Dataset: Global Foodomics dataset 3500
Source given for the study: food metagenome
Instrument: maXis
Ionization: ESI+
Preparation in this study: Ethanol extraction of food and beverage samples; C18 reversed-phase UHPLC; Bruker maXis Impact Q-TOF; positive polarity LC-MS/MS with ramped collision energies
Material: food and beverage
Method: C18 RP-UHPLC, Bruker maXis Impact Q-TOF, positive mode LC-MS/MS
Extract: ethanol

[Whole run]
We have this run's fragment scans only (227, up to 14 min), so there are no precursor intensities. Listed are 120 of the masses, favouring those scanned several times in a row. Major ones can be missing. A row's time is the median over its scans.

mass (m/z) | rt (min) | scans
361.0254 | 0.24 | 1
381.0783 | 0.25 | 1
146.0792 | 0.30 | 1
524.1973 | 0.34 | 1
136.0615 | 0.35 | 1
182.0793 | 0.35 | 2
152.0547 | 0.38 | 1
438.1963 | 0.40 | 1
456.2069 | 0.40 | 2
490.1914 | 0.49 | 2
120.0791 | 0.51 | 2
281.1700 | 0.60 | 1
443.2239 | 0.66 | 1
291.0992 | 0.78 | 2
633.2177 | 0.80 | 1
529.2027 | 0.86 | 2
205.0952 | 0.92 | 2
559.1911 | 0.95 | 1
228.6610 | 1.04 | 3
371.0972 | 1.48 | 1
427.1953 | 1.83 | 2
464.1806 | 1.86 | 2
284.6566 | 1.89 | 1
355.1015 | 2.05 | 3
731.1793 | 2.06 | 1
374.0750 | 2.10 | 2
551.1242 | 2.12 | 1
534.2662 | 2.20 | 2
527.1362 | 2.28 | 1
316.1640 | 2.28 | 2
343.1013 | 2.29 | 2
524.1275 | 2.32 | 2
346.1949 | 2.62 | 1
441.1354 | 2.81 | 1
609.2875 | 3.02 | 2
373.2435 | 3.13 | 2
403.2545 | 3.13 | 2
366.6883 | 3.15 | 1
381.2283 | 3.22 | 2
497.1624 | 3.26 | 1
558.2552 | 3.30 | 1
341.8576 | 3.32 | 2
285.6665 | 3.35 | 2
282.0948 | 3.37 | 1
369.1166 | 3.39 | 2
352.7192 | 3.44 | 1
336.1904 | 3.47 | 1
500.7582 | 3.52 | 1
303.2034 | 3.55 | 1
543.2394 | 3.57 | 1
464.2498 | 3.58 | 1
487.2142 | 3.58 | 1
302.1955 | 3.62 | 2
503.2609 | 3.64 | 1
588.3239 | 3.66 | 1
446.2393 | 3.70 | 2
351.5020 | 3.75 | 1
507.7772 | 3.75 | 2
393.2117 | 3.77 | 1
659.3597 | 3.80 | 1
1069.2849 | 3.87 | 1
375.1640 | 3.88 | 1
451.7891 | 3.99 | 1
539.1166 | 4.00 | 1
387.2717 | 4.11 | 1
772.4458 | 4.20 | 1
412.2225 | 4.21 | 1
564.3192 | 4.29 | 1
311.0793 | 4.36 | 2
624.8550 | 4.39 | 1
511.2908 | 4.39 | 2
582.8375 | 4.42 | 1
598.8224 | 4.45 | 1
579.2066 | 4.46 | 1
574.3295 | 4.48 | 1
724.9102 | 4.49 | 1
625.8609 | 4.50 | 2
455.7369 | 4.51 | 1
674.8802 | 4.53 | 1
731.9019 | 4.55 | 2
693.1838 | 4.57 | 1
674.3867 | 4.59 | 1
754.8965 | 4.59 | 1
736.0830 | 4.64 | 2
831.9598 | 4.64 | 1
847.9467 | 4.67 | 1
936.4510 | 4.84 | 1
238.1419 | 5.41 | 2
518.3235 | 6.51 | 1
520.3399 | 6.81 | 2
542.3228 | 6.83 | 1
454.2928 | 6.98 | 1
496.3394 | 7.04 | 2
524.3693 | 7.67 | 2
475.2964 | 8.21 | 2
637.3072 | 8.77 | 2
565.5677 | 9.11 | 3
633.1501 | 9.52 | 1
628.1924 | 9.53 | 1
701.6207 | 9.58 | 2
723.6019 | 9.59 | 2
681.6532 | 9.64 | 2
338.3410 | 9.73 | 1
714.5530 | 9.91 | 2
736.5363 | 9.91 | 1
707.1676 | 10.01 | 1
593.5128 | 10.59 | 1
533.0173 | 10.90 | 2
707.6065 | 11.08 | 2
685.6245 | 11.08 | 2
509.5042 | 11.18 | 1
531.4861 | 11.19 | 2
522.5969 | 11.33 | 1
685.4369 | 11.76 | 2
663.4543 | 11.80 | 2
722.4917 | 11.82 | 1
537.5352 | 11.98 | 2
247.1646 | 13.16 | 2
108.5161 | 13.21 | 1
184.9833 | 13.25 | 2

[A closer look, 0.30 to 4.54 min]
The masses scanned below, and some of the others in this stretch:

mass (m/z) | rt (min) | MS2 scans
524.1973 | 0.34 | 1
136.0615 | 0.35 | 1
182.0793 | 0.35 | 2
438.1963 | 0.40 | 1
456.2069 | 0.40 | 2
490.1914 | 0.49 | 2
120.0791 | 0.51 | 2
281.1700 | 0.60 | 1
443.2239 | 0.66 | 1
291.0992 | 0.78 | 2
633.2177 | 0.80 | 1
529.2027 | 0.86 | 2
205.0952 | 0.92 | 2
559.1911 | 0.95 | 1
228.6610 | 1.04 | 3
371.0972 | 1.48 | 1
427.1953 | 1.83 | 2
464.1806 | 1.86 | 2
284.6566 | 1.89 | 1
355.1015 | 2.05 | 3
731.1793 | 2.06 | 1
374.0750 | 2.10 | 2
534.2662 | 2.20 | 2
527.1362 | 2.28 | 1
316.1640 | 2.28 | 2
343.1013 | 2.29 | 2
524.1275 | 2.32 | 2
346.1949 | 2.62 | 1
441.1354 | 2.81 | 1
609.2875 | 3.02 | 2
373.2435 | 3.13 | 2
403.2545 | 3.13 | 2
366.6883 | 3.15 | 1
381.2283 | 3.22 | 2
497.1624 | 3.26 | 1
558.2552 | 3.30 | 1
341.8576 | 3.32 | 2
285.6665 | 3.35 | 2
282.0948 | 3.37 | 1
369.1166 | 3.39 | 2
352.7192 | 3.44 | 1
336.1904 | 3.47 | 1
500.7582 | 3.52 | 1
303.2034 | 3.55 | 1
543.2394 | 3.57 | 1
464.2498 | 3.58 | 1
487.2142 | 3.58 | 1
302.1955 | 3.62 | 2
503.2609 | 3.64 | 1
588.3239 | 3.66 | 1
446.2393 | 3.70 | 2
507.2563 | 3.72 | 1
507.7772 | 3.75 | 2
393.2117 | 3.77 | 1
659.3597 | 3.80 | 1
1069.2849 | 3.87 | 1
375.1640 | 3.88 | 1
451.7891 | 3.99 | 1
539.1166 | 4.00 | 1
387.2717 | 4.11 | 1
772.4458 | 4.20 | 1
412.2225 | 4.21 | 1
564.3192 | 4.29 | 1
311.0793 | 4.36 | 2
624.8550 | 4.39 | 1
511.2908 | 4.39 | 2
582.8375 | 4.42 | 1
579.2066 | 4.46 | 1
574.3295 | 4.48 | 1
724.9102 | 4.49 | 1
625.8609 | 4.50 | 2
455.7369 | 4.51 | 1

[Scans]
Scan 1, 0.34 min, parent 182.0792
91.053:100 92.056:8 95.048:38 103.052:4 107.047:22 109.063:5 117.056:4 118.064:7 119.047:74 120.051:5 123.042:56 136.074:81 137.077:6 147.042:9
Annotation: [M+H]+ of Tyrosine (C9H11NO3); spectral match. NC(Cc1ccc(O)cc1)C(=O)O. (Organic acids and derivatives / Carboxylic acids and derivatives).
Peak formulas, by exact mass: 91.053: C7H7+ benzyl/tropylium; 95.048: C6H7O+ (piece *c1ccc(O)cc1); 103.052: C8H7+ (CH5NO3 lost); 107.047: C7H7O+ hydroxybenzyl; 109.063: C7H9O+ (piece *Cc1ccc(O)cc1); 118.064: C8H8N+ (CH2O2 + H2O lost); 119.047: C8H7O+ (CH5NO2 lost); 123.042: C7H7O2+ (C2H5NO lost); 136.074: C8H10NO+ tyrosine immonium; 147.042: C9H7O2+ (H2O + NH3 lost)

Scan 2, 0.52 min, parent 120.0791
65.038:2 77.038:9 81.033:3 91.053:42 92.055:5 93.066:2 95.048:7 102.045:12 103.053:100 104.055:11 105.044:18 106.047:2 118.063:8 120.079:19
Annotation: The ion is C8H10N+.
Peak formulas, by exact mass: 77.038: C6H5+ (C2H5N lost); 91.053: C7H7+ (CH3N lost); 103.053: C8H7+ (NH3 lost); 120.079: C8H10N+ precursor

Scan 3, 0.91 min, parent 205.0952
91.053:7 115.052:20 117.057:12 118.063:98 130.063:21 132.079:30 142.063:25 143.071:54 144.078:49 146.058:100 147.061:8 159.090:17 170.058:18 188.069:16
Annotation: [M+H]+, C11H12N2O2, [nH]1cc(CC(N)C(=O)O)c2ccccc12, Tryptophan [level 2]. (Organoheterocyclic compounds > Indoles and derivatives).
Peak formulas, by exact mass: 91.053: C7H7+ (C4H6N2O2 lost); 115.052: C9H7+ (C2H6N2O2 lost); 118.063: C8H8N+ (piece *c1c[nH]c2ccccc12); 130.063: C9H8N+ indolylmethyl (quinolinium); 132.079: C9H10N+ (piece *Cc1c[nH]c2ccccc12); 142.063: C10H8N+ (CH5NO2 lost); 144.078: C10H10N+ (CH3NO2 lost); 146.058: C9H8NO+ (C2H5NO lost); 159.090: C10H11N2+ tryptophan immonium; 170.058: C11H8NO+ (H2O + NH3 lost); 188.069: C11H10NO2+ (NH3 lost)

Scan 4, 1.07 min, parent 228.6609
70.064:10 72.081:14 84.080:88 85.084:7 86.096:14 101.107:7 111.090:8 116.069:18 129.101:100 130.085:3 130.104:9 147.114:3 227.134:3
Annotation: Not annotated.

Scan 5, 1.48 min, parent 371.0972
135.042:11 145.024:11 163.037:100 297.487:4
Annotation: Likely formula C16H18O10 ([M+H]+, ion C16H19O10+).
Candidates for C16H18O10 [M+H]+, with the chance of each: O=C(C=Cc1ccc(O)c(O)c1)OC1CC(O)(C(=O)O)C(O)C(O)C1O 12%; O=C(C=Cc1ccc(O)c(O)c1)OC1C(O)C(O)CC(O)(C(=O)O)C1O (in silico) 7%; O=C(C=Cc1ccc(O)c(O)c1)OC1(O)CC(O)(C(=O)O)CC(O)C1O 3%; O=C(C=Cc1ccc(O)c(O)c1)OC1C(C(=O)O)OC(CO)C(O)C1O 3%; something else 75%
Peak formulas, by exact mass: 135.042: C8H7O2+; 163.037: C9H7O3+

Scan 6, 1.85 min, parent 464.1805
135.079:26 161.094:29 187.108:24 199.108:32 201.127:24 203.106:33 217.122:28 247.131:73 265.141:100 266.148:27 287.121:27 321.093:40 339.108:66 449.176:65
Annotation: Formula candidates: C25H26N3O6+ 0.17.

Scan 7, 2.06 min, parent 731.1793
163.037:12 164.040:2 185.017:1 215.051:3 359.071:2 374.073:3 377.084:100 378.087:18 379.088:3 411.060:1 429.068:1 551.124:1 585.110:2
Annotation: The ion is C32H36NaO18+.
Peak formulas, by exact mass: 163.037: C9H7O3+

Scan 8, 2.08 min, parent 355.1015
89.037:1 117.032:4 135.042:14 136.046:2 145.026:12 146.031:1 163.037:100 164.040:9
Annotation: Neutral formula C16H18O9 ([M+H]+); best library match Chlorogenic Acid, SMILES O=C(C=Cc1ccc(O)c(O)c1)OC1CC(O)(C(=O)O)CC(O)C1O. The spectrum does not separate it from Cryptochlorogenic acid (O=C(C=Cc1ccc(O)c(O)c1)OC1C(O)CC(O)(C(=O)O)CC1O). (Organic oxygen compounds / Organooxygen compounds).
Peak formulas, by exact mass: 117.032: C8H5O+; 135.042: C8H7O2+; 145.026: C9H5O2+; 163.037: C9H7O3+ (C7H12O6 lost)

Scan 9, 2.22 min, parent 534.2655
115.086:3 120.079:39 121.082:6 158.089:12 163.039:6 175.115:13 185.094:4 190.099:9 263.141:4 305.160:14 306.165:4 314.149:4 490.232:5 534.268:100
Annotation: Ion formula probably C26H41NNaO9+. This ion alone may not settle the call.
Peak formulas, by exact mass: 263.141: C19H19O+; 490.232: C24H37NNaO8+ (C2H4O lost)

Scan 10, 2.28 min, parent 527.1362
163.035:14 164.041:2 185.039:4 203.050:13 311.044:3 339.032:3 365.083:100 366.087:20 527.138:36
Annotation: Tentatively 6-Caffeoylsucrose, O=C(C=Cc1ccc(O)c(O)c1)OCC1OC(OC2(CO)OC(CO)C(O)C2O)C(O)C(O)C1O or a related isomer (C21H28O14, [M+Na]+). Class: Cinnamic acids and derivatives.
Candidates for C21H28O14 [M+Na]+, with the chance of each: 6-Caffeoylsucrose, O=C(C=Cc1ccc(O)c(O)c1)OCC1OC(OC2(CO)OC(CO)C(O)C2O)C(O)C(O)C1O 18%; O=C(C=Cc1ccc(O)c(O)c1)OC1C(CO)OC(OC2(CO)OC(CO)C(O)C2O)C(O)C1O 11%; something else 71%
Peak formulas, by exact mass: 163.035: C7H8NaO3+; 203.050: C6H12NaO6+

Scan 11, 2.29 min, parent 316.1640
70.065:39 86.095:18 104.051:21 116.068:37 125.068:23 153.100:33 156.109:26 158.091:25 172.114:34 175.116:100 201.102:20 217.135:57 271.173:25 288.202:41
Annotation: Fragments with one fitting formula: 116.068 C5H10NO2+, 86.095 C5H12N+, 70.065 C4H8N+. Commonly read as 86.095 (leucine or isoleucine immonium), 70.065 (proline immonium), though other structures fit.

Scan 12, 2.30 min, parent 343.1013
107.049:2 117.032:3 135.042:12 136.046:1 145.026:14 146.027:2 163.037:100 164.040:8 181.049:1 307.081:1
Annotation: Tentatively Caffeic acid hexoside, O=C(C=Cc1ccc(O)c(O)c1)OC1OC(CO)C(O)C(O)C1O or a related isomer (C15H18O9, [M+H]+). Class: Cinnamic acids and derivatives.
Peak formulas, by exact mass: 135.042: C8H7O2+; 145.026: C9H5O2+ (C6H14O7 lost); 163.037: C9H7O3+ (C6H12O6 lost)

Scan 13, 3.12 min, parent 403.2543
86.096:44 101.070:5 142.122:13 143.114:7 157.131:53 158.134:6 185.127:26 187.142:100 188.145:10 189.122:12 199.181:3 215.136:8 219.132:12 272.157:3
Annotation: Likely formula C18H34N4O6 ([M+H]+, ion C18H35N4O6+).
Peak formulas, by exact mass: 86.096: C5H12N+; 101.070: C4H9N2O+; 142.122: C8H16NO+; 143.114: C7H15N2O+; 157.131: C8H17N2O+; 185.127: C9H17N2O2+; 187.142: C9H19N2O2+; 189.122: C8H17N2O3+; 215.136: C10H19N2O3+ (C8H16N2O3 lost); 219.132: C9H19N2O4+ (C9H16N2O2 lost)

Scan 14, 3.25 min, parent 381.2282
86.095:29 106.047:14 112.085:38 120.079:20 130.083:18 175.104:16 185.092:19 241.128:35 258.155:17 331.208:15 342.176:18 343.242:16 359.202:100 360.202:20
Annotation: Fragments with one fitting formula: 106.047 C3H8NO3+, 86.095 C5H12N+. Commonly read as 86.095 (leucine or isoleucine immonium), though other structures fit.

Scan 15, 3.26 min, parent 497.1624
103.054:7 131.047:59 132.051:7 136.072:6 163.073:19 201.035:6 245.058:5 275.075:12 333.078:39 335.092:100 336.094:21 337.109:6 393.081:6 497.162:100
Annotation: Likely formula C21H30O12 ([M+Na]+, ion C21H30NaO12+). Class: Fatty Acyls.
Candidates for C21H30O12 [M+Na]+, with the chance of each: COc1cc(C=CCOC2OC(COC3OCC(O)(CO)C3O)C(O)C(O)C2O)ccc1O 14%; something else 86%
Peak formulas, by exact mass: 103.054: C8H7+; 131.047: C9H7O+; 163.073: C10H11O2+; 275.075: C11H15O8+; 497.162: C21H30NaO12+ precursor

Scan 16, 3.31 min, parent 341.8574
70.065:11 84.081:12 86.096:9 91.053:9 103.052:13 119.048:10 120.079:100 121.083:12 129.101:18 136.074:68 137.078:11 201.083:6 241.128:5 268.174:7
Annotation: Fragments with one fitting formula: 86.096 C5H12N+, 84.081 C5H10N+, 70.065 C4H8N+.

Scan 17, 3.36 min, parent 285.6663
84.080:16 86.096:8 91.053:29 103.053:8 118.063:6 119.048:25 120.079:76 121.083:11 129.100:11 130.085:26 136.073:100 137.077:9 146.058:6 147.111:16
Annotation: Fragments with one fitting formula: 84.080 C5H10N+. Commonly read as 84.080 (lysine or pipecolate immonium), though other structures fit.

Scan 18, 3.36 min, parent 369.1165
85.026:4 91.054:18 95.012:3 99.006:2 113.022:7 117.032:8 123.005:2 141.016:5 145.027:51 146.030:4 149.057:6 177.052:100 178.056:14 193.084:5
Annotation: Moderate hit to 4-Feruloylquinic acid, COc1cc(C=CC(=O)OC2C(O)CC(O)(C(=O)O)CC2O)ccc1O; C17H20O9 as [M+H]+. The formula is firmer than the structure. The spectrum does not separate it from 3-O-Feruloylquinic acid (COc1cc(C=CC(=O)OC2CC(O)(C(=O)O)CC(O)C2O)ccc1O). (Organic oxygen compounds / Organooxygen compounds).
Peak formulas, by exact mass: 117.032: C8H5O+; 145.027: C9H5O2+; 149.057: C9H9O2+; 177.052: C10H9O3+ (C7H12O6 lost)

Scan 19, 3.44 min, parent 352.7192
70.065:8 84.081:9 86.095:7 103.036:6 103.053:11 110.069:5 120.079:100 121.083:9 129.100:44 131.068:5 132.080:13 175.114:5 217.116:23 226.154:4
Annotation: Fragments with one fitting formula: 132.080 C9H10N+, 103.036 C4H7O3+, 86.095 C5H12N+, 84.081 C5H10N+, 70.065 C4H8N+.

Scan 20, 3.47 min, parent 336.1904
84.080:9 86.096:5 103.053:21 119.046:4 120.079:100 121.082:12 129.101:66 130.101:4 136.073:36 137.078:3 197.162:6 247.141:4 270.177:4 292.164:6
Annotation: Likely formula C17H25N3O4 ([M+H]+, ion C17H26N3O4+).
Candidates for C17H25N3O4 [M+H]+, with the chance of each: Phe-Leu-Gly, CC(C)CC(NC(=O)C(N)Cc1ccccc1)C(=O)NCC(=O)O 11%; Phe-Ile-Gly, CCC(C)C(NC(=O)C(N)Cc1ccccc1)C(=O)NCC(=O)O 10%; something else 79%
Peak formulas, by exact mass: 84.080: C5H10N+; 86.096: C5H12N+; 103.053: C8H7+; 120.079: C8H10N+; 129.101: C6H13N2O+; 136.073: C8H10NO+; 197.162: C11H21N2O+ (C6H5NO3 lost); 292.164: C15H22N3O3+ (C2H4O lost)

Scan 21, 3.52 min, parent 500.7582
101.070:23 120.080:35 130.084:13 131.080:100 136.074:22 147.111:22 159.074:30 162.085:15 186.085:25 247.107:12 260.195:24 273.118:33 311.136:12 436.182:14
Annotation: Fragments with one fitting formula: 120.080 C8H10N+, 101.070 C4H9N2O+. Commonly read as 120.080 (phenylalanine immonium), though other structures fit.

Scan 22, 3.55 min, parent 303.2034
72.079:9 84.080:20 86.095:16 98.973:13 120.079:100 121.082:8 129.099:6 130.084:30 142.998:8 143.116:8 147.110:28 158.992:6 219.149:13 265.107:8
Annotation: Fragments with one fitting formula: 147.110 C6H15N2O2+, 86.095 C5H12N+, 84.080 C5H10N+, 72.079 C4H10N+. Commonly read as 86.095 (leucine or isoleucine immonium), 84.080 (lysine or pipecolate immonium), though other structures fit. Formula candidates: C18H27N2O2+ 0.30.

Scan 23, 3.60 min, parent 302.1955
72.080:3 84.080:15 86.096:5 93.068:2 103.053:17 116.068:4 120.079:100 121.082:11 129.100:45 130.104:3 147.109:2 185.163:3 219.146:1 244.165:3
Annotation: Likely formula C15H27NO5 ([M+H]+, ion C15H28NO5+). Class: Carboxylic acids and derivatives. A better scan would help confirm this.
Peak formulas, by exact mass: 84.080: C5H10N+; 86.096: C5H12N+; 103.053: C8H7+; 116.068: C5H10NO2+ (C10H18O3 lost); 120.079: C8H10N+

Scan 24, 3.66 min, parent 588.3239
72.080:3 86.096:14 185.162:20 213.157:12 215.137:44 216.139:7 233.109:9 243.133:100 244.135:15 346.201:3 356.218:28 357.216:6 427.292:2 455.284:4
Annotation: Tentatively CCC(C)C(NC(=O)C(N)CCC(=O)O)C(=O)NC(CC(C)C)C(=O)NC(CC(=O)O)C(=O)NC(C(=O)O)C(C)C or a related isomer (C26H45N5O10, [M+H]+).
Peak formulas, by exact mass: 86.096: C5H12N+; 185.162: C10H21N2O+; 213.157: C11H21N2O2+; 215.137: C10H19N2O3+; 233.109: C9H17N2O5+; 357.216: C14H33N2O8+

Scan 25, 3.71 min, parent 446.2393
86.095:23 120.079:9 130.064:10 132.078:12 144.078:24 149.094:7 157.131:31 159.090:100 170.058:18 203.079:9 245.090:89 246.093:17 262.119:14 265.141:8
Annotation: Likely formula C22H31N5O5 ([M+H]+, ion C22H32N5O5+). Class: Polypeptides.
Candidates for C22H31N5O5 [M+H]+, with the chance of each: CC(C)CC(NC(=O)C(C)N)C(=O)NC(Cc1c[nH]c2ccccc12)C(=O)NCC(=O)O (in silico) 7%; CCC(C)C(NC(=O)C(C)N)C(=O)NC(Cc1c[nH]c2ccccc12)C(=O)NCC(=O)O (in silico) 3%; something else 90%
Peak formulas, by exact mass: 86.095: C5H12N+; 120.079: C8H10N+; 130.064: C9H8N+; 132.078: C9H10N+; 144.078: C10H10N+; 149.094: C10H13O+; 157.131: C8H17N2O+; 159.090: C10H11N2+; 170.058: C11H8NO+; 203.079: C11H11N2O2+

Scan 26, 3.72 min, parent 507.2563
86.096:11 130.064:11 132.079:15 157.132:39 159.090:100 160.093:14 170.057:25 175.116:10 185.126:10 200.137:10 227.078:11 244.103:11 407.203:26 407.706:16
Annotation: Likely formula C23H34N6O7 ([M+H]+, ion C23H35N6O7+). Class: Polypeptides. A better scan would help confirm this.
Peak formulas, by exact mass: 86.096: C5H12N+; 130.064: C9H8N+; 132.079: C9H10N+; 157.132: C8H17N2O+; 159.090: C10H11N2+; 170.057: C11H8NO+; 175.116: C6H15N4O2+; 185.126: C9H17N2O2+; 200.137: C9H18N3O2+; 227.078: C13H11N2O2+

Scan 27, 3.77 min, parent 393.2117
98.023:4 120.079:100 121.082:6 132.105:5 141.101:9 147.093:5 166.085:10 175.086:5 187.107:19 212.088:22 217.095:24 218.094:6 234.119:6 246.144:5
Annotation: Likely formula C19H28N4O5 ([M+H]+, ion C19H29N4O5+). Class: Polypeptides.
Candidates for C19H28N4O5 [M+H]+, with the chance of each: Phe-Asn-Ile, CCC(C)C(NC(=O)C(CC(N)=O)NC(=O)C(N)Cc1ccccc1)C(=O)O 12%; Phe-Asn-Leu, CC(C)CC(NC(=O)C(CC(N)=O)NC(=O)C(N)Cc1ccccc1)C(=O)O 4%; something else 84%
Peak formulas, by exact mass: 98.023: C4H4NO2+; 120.079: C8H10N+; 141.101: C7H13N2O+; 166.085: C9H12NO2+; 175.086: C10H11N2O+; 187.107: C8H15N2O3+; 212.088: C10H14NO4+ (C9H15N3O lost); 217.095: C12H13N2O2+ (C7H16N2O3 lost); 218.094: C16H12N+; 234.119: C12H16N3O2+ (C7H13NO3 lost)

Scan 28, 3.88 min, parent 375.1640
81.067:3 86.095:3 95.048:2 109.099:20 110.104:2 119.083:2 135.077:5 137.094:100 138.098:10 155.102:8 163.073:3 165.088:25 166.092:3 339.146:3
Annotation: Ion formula probably C17H27O9+.
Peak formulas, by exact mass: 109.099: C8H13+; 135.077: C9H11O+; 137.094: C9H13O+; 165.088: C10H13O2+

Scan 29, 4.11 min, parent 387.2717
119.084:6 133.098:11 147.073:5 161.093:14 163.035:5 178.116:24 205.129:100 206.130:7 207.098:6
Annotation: Ion formula probably C20H36N4NaO2+.
Peak formulas, by exact mass: 119.084: C9H11+

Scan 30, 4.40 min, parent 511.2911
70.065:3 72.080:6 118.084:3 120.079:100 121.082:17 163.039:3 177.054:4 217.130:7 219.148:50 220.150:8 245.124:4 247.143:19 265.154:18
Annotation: The ion is C28H39N4O5+. Class: Polypeptides.
Peak formulas, by exact mass: 72.080: C4H10N+; 120.079: C8H10N+; 217.130: C13H17N2O+; 219.148: C13H19N2O+

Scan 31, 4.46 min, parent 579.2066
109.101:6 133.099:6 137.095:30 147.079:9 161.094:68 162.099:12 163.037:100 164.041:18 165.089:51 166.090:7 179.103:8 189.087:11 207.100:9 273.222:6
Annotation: Ion formula probably C28H35O13+.
Peak formulas, by exact mass: 109.101: C8H13+; 133.099: C10H13+; 137.095: C9H13O+; 147.079: C10H11O+; 161.094: C11H13O+; 163.037: C9H7O3+; 165.089: C10H13O2+; 179.103: C11H15O2+; 189.087: C12H13O2+; 207.100: C12H15O3+

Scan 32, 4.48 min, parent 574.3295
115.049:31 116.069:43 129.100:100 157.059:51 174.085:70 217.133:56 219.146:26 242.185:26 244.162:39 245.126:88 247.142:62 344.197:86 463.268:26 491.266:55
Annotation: Fragments with one fitting formula: 116.069 C5H10NO2+.

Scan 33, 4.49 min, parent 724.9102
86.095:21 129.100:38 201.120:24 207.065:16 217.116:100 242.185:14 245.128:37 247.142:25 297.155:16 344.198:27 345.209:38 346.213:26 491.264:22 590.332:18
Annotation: Fragments with one fitting formula: 86.095 C5H12N+. Commonly read as 86.095 (leucine or isoleucine immonium), though other structures fit.

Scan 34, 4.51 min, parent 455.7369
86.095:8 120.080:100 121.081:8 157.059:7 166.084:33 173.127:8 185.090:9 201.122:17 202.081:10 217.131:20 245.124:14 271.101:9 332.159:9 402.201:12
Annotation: Fragments with one fitting formula: 86.095 C5H12N+.

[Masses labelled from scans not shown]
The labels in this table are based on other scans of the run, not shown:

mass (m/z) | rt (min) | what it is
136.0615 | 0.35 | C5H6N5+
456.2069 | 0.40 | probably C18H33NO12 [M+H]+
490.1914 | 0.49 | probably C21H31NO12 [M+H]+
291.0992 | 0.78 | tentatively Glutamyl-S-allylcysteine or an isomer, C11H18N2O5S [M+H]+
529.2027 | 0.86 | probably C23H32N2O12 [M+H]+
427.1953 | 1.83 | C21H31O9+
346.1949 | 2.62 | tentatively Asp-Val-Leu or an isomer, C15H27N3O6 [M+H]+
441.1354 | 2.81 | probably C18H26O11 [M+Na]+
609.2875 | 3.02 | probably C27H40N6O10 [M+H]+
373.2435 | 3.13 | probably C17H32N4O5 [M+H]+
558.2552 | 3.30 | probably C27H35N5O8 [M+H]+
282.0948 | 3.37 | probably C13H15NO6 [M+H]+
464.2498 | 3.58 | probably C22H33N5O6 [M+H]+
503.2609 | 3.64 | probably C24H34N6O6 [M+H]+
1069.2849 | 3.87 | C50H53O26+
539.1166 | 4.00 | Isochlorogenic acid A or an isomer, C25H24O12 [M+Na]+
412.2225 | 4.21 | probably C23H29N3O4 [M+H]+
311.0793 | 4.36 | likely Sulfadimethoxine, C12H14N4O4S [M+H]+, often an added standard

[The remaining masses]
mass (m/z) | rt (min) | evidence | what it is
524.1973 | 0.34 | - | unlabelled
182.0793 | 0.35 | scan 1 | putatively Tyrosine, C9H11NO3 [M+H]+
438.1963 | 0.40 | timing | probably [M+H-H2O]+ of the molecule that gives 456.2069 (C18H33NO12)
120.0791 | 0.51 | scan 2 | C8H10N+
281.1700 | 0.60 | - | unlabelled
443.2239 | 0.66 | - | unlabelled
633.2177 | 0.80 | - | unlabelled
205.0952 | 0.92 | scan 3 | putatively Tryptophan, C11H12N2O2 [M+H]+
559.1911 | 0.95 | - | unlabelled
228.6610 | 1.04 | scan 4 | unlabelled
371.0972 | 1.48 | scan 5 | probably C16H18O10 [M+H]+
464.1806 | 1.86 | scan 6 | unlabelled
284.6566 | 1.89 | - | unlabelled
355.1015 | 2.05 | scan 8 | putatively Chlorogenic Acid or an isomer, C16H18O9 [M+H]+
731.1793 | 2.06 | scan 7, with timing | probably [2M+Na]+ of the molecule that gives 355.1015 (putatively Chlorogenic Acid or an isomer)
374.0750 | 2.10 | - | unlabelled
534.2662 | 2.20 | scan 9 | tentatively C26H41NNaO9+
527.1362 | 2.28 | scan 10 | tentatively 6-Caffeoylsucrose or an isomer, C21H28O14 [M+Na]+
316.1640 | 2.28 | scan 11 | unlabelled
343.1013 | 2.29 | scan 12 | tentatively Caffeic acid hexoside or an isomer, C15H18O9 [M+H]+
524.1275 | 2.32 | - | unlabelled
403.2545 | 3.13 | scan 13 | probably C18H34N4O6 [M+H]+
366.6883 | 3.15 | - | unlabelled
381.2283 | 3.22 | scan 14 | unlabelled
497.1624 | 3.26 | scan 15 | probably C21H30O12 [M+Na]+
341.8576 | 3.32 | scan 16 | unlabelled
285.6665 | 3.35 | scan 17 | unlabelled
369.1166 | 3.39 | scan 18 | tentatively 4-Feruloylquinic acid or an isomer, C17H20O9 [M+H]+
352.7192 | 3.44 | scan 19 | unlabelled
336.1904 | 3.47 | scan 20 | probably C17H25N3O4 [M+H]+
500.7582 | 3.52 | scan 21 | unlabelled
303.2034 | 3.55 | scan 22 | unlabelled
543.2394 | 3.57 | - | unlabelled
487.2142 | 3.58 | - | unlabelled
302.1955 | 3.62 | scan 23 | probably C15H27NO5 [M+H]+
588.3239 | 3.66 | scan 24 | tentatively CCC(C)C(NC(=O)C(N)CCC(=O)O)C(=O)NC(CC(C)C)C(=O)NC(CC(=O)O)C(=O)NC(C(=O)O)C(C)C or an isomer, C26H45N5O10 [M+H]+
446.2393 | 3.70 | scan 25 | probably C22H31N5O5 [M+H]+
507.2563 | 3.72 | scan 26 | probably C23H34N6O7 [M+H]+
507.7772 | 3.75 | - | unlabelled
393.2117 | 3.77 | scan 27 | probably C19H28N4O5 [M+H]+
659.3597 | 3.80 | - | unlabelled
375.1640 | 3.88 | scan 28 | tentatively C17H27O9+
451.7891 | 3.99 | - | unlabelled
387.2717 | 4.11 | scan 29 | tentatively C20H36N4NaO2+
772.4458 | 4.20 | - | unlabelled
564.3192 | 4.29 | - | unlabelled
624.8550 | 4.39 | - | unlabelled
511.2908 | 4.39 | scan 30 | C28H39N4O5+
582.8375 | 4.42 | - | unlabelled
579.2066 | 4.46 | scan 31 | tentatively C28H35O13+
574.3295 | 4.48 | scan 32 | unlabelled
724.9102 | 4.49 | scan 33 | unlabelled
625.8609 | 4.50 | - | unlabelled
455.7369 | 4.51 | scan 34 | unlabelled

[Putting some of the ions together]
- At 0.40 min, 2 masses probably come from one molecule, C18H33NO12: 456.2069 [M+H]+ and 438.1963 [M+H-H2O]+.
- At 2.05 min, 2 masses probably come from one molecule, putatively Chlorogenic Acid or an isomer (C16H18O9): 355.1015 [M+H]+ and 731.1793 [2M+Na]+.